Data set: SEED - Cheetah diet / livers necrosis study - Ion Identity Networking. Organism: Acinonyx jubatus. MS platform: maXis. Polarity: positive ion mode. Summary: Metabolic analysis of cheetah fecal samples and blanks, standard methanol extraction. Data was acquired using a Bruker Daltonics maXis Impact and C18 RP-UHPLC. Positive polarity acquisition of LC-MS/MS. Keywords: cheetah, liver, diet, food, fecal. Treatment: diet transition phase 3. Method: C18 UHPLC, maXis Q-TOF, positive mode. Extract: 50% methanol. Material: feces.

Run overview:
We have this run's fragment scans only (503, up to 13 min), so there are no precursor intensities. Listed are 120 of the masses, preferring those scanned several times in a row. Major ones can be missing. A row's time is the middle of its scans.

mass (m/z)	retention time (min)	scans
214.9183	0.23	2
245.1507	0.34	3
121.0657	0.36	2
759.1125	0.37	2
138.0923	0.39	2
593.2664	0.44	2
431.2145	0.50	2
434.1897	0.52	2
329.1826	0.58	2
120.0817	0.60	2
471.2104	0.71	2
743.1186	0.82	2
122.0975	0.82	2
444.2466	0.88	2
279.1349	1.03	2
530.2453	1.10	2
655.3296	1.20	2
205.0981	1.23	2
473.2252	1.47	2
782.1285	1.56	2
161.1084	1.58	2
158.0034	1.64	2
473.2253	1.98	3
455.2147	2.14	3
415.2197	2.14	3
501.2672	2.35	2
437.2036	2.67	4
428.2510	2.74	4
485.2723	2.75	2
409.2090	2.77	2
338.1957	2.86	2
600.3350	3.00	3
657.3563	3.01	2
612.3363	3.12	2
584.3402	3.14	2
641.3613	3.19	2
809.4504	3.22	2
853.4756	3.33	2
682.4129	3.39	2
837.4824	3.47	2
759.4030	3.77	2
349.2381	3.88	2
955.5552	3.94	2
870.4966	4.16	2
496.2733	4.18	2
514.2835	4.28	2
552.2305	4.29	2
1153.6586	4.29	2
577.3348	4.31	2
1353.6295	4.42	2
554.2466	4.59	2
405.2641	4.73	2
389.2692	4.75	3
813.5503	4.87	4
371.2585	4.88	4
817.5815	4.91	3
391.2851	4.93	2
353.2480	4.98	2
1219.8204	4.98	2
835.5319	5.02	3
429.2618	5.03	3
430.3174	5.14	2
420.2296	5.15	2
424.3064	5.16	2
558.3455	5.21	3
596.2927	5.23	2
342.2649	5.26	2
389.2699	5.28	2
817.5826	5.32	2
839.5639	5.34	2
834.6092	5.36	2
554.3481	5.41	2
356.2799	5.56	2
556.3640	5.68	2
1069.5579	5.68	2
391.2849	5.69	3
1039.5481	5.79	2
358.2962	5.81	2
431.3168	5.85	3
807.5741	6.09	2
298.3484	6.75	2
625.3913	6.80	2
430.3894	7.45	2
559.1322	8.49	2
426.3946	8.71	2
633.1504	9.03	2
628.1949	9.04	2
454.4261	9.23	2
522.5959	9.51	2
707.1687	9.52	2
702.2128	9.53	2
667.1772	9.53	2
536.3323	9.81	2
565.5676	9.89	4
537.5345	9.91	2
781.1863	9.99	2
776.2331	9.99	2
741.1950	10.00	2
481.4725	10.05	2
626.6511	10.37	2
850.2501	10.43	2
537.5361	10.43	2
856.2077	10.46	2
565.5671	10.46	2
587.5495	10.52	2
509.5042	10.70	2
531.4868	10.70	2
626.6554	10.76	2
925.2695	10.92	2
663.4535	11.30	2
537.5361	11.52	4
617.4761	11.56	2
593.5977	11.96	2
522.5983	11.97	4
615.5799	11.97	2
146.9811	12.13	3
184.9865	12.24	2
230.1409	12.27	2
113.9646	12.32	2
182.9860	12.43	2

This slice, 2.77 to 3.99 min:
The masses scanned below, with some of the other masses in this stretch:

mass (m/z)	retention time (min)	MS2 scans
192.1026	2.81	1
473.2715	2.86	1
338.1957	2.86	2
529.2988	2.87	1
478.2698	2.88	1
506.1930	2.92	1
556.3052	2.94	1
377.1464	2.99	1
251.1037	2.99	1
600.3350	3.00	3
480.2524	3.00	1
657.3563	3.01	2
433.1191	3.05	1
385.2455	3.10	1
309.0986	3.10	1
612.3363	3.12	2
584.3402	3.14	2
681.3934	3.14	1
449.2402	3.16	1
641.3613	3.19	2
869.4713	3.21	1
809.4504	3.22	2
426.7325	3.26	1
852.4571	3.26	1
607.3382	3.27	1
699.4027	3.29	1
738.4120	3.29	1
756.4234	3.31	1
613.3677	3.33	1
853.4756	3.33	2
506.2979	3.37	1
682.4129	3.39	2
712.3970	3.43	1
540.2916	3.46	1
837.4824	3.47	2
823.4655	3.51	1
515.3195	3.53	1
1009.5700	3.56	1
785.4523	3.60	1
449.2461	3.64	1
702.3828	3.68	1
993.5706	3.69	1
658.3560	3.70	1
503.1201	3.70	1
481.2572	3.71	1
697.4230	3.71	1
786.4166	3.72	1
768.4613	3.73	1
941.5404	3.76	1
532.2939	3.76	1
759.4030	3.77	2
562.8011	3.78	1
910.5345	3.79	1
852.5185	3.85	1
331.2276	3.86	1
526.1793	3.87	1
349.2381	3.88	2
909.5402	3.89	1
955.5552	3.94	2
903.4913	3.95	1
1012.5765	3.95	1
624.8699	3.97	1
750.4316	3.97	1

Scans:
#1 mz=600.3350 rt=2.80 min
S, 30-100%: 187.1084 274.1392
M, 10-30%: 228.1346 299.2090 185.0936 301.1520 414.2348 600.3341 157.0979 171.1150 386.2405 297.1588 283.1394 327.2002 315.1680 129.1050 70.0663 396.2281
Ion C26H46N7O9+, likely [M+H]+ of C26H45N7O9; structure open. A better scan would help confirm this.

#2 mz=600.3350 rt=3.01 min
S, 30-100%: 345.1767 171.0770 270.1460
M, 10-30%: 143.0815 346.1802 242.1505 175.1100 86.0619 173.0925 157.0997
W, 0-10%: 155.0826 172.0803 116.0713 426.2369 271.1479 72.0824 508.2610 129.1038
Fragment formulas: 270.1460 C12H20N3O4+, 242.1505 C11H20N3O3+, 173.0925 C7H13N2O3+, 171.0770 C7H11N2O3+, 155.0826 C7H11N2O2+, 143.0815 C6H11N2O2+. Ion C26H46N7O9+, likely [M+H]+ of C26H45N7O9; structure open.

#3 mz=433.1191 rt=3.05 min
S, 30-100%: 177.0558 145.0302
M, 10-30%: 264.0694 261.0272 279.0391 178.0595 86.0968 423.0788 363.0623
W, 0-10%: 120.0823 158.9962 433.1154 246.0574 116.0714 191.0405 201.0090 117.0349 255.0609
By mass alone: 120.0823 C8H10N+, 116.0714 C5H10NO2+, 86.0968 C5H12N+.

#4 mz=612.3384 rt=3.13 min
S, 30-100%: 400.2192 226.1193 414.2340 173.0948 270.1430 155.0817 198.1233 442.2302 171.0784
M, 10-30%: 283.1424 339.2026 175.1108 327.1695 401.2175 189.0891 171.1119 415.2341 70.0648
By mass alone: 70.0648 C4H8N+.

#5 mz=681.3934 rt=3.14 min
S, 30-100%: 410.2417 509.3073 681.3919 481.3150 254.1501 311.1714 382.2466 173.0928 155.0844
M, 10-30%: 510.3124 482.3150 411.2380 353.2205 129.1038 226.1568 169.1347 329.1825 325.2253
By mass alone: 173.0928 C7H13N2O3+, 129.1038 C6H13N2O+.

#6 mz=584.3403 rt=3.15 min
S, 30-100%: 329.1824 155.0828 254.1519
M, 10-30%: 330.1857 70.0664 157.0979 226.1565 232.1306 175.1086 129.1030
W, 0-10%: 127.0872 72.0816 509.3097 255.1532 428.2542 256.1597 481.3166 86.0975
Fragment formulas: 254.1519 C12H20N3O3+, 155.0828 C7H11N2O2+. Ion C26H46N7O8+, likely [M+H]+ of C26H45N7O8; structure open. Class: Polypeptides.
Structure candidates for C26H45N7O8 [M+H]+, most likely first: CC(C)C(NC(=O)CNC(=O)C1CCCN1C(=O)C(NC(=O)C(NC(=O)CN)C(C)C)C(C)C)C(=O)NCC(=O)O (in silico) 15% | something else 85%

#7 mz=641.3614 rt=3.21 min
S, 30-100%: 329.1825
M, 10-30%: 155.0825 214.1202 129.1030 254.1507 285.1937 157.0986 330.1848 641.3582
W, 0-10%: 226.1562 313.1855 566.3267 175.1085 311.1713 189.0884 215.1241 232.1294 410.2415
Fragment formulas: 214.1202 C9H16N3O3+, 155.0825 C7H11N2O2+. Tentatively CC(C)C(NC(=O)CN)C(=O)NCC(=O)NC(C(=O)N1CCCC1C(=O)NCC(=O)NC(C(=O)NCC(=O)O)C(C)C)C(C)C or a related isomer (C28H48N8O9, [M+H]+). Class: Polypeptides.

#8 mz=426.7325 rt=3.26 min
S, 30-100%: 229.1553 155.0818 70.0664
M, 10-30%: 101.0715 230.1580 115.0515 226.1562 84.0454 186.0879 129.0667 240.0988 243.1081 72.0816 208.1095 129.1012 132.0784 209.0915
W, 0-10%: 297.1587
By mass alone: 101.0715 C4H9N2O+, 84.0454 C4H6NO+, 72.0816 C4H10N+, 70.0664 C4H8N+.

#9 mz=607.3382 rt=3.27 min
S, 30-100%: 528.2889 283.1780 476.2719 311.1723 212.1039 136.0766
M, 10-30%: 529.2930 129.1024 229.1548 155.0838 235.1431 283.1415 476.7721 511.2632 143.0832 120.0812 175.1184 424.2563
By mass alone: 120.0812 C8H10N+.

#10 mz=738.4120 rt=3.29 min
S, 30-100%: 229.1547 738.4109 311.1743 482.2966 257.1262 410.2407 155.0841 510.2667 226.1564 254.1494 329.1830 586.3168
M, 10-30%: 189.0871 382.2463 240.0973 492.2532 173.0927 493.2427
By mass alone: 173.0927 C7H13N2O3+.

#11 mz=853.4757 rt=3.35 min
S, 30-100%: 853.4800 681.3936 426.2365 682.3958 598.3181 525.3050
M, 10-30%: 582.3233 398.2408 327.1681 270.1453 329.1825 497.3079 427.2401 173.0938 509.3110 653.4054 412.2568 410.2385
Not annotated.

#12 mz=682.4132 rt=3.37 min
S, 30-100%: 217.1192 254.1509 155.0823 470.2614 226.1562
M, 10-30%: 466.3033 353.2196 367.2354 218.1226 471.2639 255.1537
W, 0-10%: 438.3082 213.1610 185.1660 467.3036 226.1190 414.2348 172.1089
Ion formula probably C32H56N7O9+.

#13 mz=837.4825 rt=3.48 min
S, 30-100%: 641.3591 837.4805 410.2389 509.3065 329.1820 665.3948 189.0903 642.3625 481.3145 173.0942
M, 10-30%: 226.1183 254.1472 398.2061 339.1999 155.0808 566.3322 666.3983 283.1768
Unknown.

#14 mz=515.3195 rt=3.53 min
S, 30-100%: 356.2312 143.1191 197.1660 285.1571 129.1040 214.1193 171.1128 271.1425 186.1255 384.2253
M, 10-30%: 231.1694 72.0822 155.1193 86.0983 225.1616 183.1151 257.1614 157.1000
Assigned product ions: 356.2312 C16H30N5O4+, 197.1660 C11H21N2O+, 143.1191 C7H15N2O+. Ion formula probably C23H43N6O7+.

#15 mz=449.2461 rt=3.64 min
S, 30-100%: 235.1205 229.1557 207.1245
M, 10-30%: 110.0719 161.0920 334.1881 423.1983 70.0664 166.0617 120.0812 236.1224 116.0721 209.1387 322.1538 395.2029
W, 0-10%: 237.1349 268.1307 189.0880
Reads as magnesium adduct ion (MgC17H37N4O8+).

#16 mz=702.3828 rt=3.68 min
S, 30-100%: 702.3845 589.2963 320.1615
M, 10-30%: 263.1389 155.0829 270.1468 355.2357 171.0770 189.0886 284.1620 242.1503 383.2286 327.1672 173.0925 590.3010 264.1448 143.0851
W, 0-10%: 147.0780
Tentative formulas, best first: C40H50F2N5O4+ 0.29; C37H51F3N5O5+ 0.14. By mass alone: 173.0925 C7H13N2O3+, 171.0770 C7H11N2O3+.

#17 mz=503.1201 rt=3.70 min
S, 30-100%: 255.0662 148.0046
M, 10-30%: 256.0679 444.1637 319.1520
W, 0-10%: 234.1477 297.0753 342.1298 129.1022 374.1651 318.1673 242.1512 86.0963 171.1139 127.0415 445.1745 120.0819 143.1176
Ion C24H23O12+, likely [M+H]+ of C24H22O12; structure open. A better scan would help confirm this.
Structure candidates for C24H22O12 [M+H]+, most likely first: O=C(O)CC(=O)OCC1OC(Oc2cc(O)c3c(=O)c(-c4ccccc4)coc3c2)C(O)C(O)C1O 19% | O=C(O)CC(=O)OC1C(Oc2ccc3c(=O)c(-c4ccc(O)cc4)coc3c2)OC(CO)C(O)C1O 7% | Malonyldaidzin, O=C(O)CC(=O)OCC1OC(Oc2ccc3c(=O)c(-c4ccc(O)cc4)coc3c2)C(O)C(O)C1O 5% | O=C(O)CC(=O)Oc1ccc(-c2coc3cc(OC4OC(CO)C(O)C(O)C4O)ccc3c2=O)cc1 3% | O=C(CC(=O)OC1OC(CO)C(O)C(O)C1O)Oc1ccc2c(=O)c(-c3ccc(O)cc3)coc2c1 3% | something else 63%

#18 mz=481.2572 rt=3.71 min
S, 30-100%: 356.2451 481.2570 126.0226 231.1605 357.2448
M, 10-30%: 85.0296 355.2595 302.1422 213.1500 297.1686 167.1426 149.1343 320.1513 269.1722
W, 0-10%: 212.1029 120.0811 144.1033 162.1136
By mass alone: 149.1343 C11H17+, 144.1033 C7H14NO2+, 120.0811 C8H10N+, 85.0296 C4H5O2+.

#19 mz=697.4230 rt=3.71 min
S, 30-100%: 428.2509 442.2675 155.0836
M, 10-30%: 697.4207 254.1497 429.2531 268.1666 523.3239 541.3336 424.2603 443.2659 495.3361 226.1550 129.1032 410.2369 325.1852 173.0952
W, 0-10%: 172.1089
Not annotated.

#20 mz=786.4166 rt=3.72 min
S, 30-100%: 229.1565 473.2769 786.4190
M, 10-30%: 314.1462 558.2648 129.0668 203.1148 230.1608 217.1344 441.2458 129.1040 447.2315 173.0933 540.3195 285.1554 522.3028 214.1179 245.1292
By mass alone: 129.1040 C6H13N2O+.

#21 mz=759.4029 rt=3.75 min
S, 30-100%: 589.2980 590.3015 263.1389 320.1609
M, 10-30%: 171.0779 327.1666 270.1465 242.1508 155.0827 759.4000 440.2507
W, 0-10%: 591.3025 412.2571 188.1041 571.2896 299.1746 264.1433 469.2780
Fragment formulas: 242.1508 C11H20N3O3+, 171.0779 C7H11N2O3+. Ion C36H55N8O10+, likely [M+H]+ of C36H54N8O10; structure open.

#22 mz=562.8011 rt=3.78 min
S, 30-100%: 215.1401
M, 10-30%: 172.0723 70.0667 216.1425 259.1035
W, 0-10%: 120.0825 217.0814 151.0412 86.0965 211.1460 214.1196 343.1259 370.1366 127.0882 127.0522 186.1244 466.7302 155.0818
By mass alone: 172.0723 C6H10N3O3+, 127.0882 C6H11N2O+, 120.0825 C8H10N+, 86.0965 C5H12N+.

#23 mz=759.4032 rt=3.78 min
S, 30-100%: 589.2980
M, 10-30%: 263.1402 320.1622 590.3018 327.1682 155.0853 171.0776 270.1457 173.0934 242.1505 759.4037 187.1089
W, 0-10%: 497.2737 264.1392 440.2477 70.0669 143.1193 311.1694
Fragments: 263.1402 C14H19N2O3+, 171.0776 C7H11N2O3+. Ion C36H55N8O10+, likely [M+H]+ of C36H54N8O10; structure open.

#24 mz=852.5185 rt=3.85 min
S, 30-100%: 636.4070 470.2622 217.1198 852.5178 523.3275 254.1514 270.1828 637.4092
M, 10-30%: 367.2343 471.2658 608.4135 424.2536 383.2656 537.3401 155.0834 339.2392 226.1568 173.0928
Fragment formulas: 270.1828 C13H24N3O3+, 254.1514 C12H20N3O3+, 226.1568 C11H20N3O2+, 173.0928 C7H13N2O3+, 155.0834 C7H11N2O2+. Tentatively CC(C)CC(NC(=O)C(NC(=O)C1CCCN1C(=O)C(C)NC(=O)C(NC(=O)CNC(=O)C1CCCN1C(=O)C(N)C(C)C)C(C)C)C(C)O)C(=O)NC(C(=O)O)C(C)C or a related isomer (C40H69N9O11, [M+H]+).

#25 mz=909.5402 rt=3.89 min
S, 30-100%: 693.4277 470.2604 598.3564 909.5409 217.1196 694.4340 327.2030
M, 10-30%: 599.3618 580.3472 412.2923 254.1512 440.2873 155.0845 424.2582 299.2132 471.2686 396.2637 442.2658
Assigned product ions: 299.2132 C19H27N2O+, 254.1512 C12H20N3O3+. Ion formula probably C42H73N10O12+.

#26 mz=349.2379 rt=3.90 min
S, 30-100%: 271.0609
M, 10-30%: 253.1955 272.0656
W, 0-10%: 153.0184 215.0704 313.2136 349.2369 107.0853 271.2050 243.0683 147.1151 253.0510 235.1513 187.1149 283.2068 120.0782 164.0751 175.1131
The ion is C21H33O4+. A better scan would help confirm this. Some main peaks are unassigned, so the spectrum may be mixed.

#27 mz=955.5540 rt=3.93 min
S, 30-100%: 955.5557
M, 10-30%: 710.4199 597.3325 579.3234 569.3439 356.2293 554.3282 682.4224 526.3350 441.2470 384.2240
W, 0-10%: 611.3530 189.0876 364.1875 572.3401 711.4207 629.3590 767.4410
Ion C46H76N8NaO12+, likely [2M+Na]+ of C23H38N4O6; structure open. This ion alone may not settle the call.

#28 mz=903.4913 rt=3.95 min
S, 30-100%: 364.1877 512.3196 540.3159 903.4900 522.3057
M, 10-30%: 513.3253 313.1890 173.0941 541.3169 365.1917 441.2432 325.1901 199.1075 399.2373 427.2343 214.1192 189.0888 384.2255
No annotation.

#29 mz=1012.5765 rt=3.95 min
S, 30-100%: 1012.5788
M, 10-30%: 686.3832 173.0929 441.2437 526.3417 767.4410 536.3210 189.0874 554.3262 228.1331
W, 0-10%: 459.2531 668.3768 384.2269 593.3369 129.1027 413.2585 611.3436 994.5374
By mass alone: 173.0929 C7H13N2O3+.

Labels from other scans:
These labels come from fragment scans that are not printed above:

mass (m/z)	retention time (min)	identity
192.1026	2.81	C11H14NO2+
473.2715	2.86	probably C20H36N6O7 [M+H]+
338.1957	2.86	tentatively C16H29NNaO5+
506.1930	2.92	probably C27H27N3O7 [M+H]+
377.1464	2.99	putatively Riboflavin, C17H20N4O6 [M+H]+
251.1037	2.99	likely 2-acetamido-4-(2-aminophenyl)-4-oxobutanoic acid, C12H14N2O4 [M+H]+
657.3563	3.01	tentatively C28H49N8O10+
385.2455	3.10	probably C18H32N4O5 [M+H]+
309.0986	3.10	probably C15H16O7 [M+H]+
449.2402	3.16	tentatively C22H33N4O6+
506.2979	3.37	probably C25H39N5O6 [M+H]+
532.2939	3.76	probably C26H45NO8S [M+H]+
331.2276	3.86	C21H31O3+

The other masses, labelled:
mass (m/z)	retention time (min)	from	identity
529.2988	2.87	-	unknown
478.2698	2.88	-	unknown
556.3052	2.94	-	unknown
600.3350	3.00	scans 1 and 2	probably C26H45N7O9 [M+H]+
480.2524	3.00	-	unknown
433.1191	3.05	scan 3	unknown
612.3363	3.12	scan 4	unknown
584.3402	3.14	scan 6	probably C26H45N7O8 [M+H]+
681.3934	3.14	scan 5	unknown
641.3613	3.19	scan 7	tentatively CC(C)C(NC(=O)CN)C(=O)NCC(=O)NC(C(=O)N1CCCC1C(=O)NCC(=O)NC(C(=O)NCC(=O)O)C(C)C)C(C)C or an isomer, C28H48N8O9 [M+H]+
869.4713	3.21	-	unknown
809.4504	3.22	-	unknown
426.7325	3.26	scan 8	unknown
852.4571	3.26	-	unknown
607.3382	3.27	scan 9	unknown
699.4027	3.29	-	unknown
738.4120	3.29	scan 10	unknown
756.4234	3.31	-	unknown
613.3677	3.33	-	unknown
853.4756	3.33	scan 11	unknown
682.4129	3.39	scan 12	tentatively C32H56N7O9+
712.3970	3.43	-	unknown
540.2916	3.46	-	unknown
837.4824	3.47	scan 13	unknown
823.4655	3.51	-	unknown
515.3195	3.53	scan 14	tentatively C23H43N6O7+
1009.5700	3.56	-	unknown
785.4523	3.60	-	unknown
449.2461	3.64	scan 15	probably a magnesium adduct ion
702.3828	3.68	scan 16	unknown
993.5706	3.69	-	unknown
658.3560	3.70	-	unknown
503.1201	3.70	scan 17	probably C24H22O12 [M+H]+
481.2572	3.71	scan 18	unknown
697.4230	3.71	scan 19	unknown
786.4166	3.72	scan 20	unknown
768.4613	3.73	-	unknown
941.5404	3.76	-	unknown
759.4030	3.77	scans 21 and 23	probably C36H54N8O10 [M+H]+
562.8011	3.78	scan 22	unknown
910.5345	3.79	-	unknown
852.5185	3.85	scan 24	tentatively CC(C)CC(NC(=O)C(NC(=O)C1CCCN1C(=O)C(C)NC(=O)C(NC(=O)CNC(=O)C1CCCN1C(=O)C(N)C(C)C)C(C)C)C(C)O)C(=O)NC(C(=O)O)C(C)C or an isomer, C40H69N9O11 [M+H]+
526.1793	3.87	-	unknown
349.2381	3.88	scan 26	probably C21H33O4+ (the spectrum may be mixed)
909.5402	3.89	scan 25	tentatively C42H73N10O12+
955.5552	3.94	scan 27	probably C23H38N4O6 [2M+Na]+
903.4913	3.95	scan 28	unknown
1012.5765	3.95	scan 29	unknown
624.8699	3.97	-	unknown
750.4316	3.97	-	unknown